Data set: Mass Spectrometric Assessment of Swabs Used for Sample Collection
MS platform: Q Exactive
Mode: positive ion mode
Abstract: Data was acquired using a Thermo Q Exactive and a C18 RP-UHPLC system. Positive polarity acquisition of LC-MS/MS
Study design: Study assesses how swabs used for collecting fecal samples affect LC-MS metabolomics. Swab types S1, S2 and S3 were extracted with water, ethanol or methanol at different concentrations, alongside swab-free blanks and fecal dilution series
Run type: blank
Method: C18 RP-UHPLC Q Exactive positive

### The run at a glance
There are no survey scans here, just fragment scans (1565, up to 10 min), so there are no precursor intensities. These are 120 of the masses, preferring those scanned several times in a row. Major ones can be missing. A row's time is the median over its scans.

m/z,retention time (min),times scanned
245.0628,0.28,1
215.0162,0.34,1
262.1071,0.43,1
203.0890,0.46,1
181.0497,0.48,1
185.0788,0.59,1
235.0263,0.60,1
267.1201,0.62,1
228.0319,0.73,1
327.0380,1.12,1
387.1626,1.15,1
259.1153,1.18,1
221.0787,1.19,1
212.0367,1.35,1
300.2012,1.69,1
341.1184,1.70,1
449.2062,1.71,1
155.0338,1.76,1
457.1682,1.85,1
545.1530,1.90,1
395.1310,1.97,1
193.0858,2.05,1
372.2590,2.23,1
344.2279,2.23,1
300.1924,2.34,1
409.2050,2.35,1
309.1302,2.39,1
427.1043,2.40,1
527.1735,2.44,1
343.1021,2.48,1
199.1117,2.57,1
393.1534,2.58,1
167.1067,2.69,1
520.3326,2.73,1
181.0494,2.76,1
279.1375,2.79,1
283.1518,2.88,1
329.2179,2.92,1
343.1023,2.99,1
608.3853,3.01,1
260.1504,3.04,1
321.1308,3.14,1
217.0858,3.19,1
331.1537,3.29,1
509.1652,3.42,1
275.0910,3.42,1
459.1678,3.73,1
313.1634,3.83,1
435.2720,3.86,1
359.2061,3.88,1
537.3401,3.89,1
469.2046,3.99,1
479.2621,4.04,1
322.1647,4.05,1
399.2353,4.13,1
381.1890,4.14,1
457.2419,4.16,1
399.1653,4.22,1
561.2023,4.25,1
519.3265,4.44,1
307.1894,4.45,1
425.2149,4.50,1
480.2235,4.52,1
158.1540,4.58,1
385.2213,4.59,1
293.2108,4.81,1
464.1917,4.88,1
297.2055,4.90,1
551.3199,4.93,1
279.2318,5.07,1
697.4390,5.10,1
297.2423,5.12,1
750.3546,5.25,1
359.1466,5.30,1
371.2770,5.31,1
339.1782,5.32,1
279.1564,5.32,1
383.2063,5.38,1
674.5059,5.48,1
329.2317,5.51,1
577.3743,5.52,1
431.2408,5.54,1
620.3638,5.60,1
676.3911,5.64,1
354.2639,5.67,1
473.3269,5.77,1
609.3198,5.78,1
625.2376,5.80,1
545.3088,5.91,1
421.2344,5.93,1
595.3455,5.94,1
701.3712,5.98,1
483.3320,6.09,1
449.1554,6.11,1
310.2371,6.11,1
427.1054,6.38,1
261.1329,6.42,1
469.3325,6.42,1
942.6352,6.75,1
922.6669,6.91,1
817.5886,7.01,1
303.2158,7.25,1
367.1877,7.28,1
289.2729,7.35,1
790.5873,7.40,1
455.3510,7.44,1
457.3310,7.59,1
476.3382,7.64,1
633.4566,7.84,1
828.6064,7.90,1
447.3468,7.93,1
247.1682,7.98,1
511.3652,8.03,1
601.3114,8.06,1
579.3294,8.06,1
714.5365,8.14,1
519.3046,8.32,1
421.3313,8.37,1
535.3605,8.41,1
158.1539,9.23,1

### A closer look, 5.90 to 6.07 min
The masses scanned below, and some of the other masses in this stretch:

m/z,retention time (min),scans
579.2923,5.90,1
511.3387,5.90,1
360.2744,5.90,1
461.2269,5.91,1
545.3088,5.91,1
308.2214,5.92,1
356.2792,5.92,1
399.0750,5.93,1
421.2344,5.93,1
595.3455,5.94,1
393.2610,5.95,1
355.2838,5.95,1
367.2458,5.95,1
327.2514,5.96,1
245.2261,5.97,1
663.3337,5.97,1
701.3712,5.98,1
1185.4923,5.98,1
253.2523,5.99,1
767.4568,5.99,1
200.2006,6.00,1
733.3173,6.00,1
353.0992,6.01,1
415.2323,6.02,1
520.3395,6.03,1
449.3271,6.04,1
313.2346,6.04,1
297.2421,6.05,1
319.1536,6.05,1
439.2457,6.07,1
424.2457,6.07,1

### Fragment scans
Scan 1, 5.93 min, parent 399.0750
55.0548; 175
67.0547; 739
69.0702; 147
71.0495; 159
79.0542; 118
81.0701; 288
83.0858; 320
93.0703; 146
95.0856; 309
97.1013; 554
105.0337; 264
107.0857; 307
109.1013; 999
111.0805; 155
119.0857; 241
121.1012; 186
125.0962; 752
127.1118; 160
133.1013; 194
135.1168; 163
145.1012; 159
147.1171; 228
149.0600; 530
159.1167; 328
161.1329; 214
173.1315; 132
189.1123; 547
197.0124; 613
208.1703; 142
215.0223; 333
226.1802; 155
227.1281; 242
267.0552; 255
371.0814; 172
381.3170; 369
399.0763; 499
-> Precursor loses CO to 371.0814. Fragments with one fitting formula: 159.1167 C12H15+, 125.0962 C8H13O+, 109.1013 C8H13+, 97.1013 C7H13+, 67.0547 C5H7+. Formula candidates: C17H19O9S+ 0.49.

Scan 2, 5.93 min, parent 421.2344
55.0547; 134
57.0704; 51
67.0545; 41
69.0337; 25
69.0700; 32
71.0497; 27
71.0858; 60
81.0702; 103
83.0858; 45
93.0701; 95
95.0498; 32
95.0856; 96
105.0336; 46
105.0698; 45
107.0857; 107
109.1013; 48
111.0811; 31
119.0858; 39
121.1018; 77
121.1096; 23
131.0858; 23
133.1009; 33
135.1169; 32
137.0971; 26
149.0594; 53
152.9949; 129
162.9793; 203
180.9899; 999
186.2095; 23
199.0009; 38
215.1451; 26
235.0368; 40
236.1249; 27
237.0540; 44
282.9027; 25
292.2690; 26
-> Ion formula probably C20H38O7P+. This ion alone may not settle the call.

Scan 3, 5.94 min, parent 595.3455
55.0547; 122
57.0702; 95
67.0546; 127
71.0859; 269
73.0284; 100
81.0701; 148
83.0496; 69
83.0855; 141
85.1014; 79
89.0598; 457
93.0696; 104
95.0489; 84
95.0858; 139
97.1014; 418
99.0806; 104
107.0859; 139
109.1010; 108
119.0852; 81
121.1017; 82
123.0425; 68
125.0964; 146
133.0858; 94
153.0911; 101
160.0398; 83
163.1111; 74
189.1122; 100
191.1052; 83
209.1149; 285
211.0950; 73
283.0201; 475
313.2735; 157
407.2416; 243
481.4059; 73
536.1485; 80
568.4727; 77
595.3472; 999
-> Fragments with one fitting formula: 125.0964 C8H13O+, 97.1014 C7H13+, 89.0598 C4H9O2+, 81.0701 C6H9+, 71.0859 C5H11+.

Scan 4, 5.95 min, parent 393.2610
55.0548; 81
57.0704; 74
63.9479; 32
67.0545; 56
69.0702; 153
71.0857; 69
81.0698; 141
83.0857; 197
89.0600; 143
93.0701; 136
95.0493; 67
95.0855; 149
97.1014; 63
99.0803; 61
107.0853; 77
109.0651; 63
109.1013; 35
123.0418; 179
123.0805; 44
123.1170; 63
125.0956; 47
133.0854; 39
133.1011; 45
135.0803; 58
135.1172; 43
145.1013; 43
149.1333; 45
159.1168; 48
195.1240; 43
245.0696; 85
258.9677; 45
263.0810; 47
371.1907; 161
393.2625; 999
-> Ion formula probably C21H38NaO5+. This ion alone may not settle the call.

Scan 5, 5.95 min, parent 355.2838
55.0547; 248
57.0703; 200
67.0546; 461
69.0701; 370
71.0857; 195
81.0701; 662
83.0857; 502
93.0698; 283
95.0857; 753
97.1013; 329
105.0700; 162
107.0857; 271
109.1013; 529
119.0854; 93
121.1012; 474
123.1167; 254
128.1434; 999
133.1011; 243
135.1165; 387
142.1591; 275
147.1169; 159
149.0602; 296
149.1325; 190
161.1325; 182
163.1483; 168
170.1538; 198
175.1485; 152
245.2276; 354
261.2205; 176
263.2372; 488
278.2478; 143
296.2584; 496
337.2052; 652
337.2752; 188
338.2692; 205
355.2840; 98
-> The ion is C21H39O4+.

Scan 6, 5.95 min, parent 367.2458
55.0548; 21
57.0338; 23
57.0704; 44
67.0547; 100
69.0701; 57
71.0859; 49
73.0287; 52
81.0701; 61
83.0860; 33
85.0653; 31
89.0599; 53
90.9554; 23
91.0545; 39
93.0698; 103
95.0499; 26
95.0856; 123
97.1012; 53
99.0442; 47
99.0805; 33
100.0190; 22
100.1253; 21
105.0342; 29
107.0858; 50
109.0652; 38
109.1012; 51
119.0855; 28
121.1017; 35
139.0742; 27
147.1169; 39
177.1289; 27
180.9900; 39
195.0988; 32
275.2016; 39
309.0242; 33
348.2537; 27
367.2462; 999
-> Ion formula probably C19H36NaO5+. This ion alone may not settle the call.

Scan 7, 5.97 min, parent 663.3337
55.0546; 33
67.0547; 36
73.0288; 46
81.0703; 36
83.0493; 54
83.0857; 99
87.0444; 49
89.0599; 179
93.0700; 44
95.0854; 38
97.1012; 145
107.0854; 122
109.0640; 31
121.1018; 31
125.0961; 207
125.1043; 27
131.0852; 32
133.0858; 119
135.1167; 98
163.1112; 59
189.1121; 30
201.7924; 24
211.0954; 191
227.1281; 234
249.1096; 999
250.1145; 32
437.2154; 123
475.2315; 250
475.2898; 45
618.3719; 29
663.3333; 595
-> Likely formula C33H52O12 ([M+Na]+, ion C33H52NaO12+). This ion alone may not settle the call.

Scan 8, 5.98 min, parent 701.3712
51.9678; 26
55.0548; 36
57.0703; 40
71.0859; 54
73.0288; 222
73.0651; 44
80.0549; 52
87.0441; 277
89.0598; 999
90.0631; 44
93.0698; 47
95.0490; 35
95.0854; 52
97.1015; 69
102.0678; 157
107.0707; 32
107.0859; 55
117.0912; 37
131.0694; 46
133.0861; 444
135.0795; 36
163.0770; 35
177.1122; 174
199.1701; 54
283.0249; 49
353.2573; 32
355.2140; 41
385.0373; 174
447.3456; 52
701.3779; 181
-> Fragments with one fitting formula: 133.0861 C6H13O3+, 97.1015 C7H13+, 89.0598 C4H9O2+, 87.0441 C4H7O2+, 73.0288 C3H5O2+. Formula candidates: C33H58NaO14+ 0.21; C30H57N2O16+ 0.09.

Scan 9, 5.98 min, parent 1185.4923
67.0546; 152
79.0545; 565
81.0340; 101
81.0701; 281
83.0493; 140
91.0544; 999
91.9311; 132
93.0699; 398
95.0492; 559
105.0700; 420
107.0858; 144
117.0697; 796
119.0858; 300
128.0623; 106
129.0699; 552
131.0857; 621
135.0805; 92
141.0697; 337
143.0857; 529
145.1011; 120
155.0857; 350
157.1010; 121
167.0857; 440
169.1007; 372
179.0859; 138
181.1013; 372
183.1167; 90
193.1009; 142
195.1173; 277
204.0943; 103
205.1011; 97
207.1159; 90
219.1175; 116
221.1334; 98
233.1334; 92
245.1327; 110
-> Fragments with one fitting formula: 131.0857 C10H11+, 117.0697 C9H9+, 95.0492 C6H7O+, 91.0544 C7H7+, 79.0545 C6H7+.

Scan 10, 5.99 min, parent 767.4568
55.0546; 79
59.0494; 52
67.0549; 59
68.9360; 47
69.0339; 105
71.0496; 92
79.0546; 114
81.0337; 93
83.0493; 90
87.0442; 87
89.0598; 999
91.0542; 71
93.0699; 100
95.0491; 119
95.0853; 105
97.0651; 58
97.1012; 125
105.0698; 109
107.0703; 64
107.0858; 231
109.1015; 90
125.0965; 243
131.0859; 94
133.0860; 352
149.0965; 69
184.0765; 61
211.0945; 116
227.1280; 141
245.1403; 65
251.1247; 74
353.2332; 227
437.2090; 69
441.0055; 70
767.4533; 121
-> Fragments with one fitting formula: 133.0860 C6H13O3+, 125.0965 C8H13O+, 107.0858 C8H11+, 97.1012 C7H13+, 89.0598 C4H9O2+.

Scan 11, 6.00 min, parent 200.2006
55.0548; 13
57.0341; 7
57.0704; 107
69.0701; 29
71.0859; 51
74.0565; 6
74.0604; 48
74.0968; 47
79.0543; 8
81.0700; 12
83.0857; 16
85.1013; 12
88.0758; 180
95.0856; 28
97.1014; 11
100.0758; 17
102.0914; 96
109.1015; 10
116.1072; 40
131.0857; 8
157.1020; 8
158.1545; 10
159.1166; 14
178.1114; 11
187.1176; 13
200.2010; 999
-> Likely Dodecanamide, CCCCCCCCCCCC(N)=O or a close isomer (C12H25NO, [M+H]+).

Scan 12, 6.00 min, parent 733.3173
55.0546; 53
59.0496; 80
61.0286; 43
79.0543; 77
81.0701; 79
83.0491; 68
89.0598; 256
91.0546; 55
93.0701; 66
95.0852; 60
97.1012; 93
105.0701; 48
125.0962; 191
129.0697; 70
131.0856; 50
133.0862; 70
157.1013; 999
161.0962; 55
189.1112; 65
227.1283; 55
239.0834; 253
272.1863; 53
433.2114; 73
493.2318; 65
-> Fragments with one fitting formula: 157.1013 C12H13+, 125.0962 C8H13O+, 97.1012 C7H13+, 89.0598 C4H9O2+, 59.0496 C3H7O+.

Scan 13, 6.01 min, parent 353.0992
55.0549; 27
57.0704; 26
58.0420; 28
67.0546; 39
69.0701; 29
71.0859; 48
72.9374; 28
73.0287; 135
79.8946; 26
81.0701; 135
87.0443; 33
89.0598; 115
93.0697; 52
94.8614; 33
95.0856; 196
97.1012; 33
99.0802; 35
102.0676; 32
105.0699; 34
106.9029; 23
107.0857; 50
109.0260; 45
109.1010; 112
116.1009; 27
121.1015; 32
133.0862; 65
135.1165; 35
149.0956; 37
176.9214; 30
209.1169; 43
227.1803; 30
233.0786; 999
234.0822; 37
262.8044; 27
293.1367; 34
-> Ion formula probably C18H18NaO6+.

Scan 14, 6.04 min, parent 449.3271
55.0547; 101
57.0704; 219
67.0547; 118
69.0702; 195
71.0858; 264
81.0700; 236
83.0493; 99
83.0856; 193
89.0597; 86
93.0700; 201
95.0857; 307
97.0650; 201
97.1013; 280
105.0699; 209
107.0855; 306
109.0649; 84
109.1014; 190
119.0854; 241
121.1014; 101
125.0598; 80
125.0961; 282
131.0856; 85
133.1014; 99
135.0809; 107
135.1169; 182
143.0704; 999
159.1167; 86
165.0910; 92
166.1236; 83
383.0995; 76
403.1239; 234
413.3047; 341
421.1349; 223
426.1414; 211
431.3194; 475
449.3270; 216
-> Ion formula probably C27H45O5+.

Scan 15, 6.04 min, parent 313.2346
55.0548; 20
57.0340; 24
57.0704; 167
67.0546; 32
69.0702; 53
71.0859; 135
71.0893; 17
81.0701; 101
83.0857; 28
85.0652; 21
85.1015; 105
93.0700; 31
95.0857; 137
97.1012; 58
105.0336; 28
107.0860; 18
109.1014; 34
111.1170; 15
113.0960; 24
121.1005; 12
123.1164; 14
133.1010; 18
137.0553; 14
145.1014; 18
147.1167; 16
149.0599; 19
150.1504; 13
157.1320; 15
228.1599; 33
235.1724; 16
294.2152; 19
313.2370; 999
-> Fragments with one fitting formula: 95.0857 C7H11+, 85.1015 C6H13+, 81.0701 C6H9+, 71.0859 C5H11+, 57.0704 C4H9+.

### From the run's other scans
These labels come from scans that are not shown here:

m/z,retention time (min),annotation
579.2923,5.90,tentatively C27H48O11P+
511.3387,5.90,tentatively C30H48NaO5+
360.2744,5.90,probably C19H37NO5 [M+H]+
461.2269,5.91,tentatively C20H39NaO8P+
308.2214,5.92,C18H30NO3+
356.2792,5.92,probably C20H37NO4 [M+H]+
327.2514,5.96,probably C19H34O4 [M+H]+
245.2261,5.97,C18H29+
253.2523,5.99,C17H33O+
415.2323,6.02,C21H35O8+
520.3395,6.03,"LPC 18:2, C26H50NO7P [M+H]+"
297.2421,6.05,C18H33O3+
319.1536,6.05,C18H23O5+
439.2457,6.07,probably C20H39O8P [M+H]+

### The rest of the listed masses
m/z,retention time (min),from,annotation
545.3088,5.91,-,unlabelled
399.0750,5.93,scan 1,unlabelled
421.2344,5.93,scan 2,tentatively C20H38O7P+
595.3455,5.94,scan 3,unlabelled
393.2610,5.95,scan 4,tentatively C21H38NaO5+
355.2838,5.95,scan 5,C21H39O4+
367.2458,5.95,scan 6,tentatively C19H36NaO5+
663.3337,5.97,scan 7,probably C33H52O12 [M+Na]+
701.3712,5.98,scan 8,unlabelled
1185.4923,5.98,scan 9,unlabelled
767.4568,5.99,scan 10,unlabelled
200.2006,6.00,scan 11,"likely Dodecanamide or an isomer, C12H25NO [M+H]+, usually a lab contaminant"
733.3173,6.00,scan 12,unlabelled
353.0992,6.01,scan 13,tentatively C18H18NaO6+
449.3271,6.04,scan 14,tentatively C27H45O5+
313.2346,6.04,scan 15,unlabelled
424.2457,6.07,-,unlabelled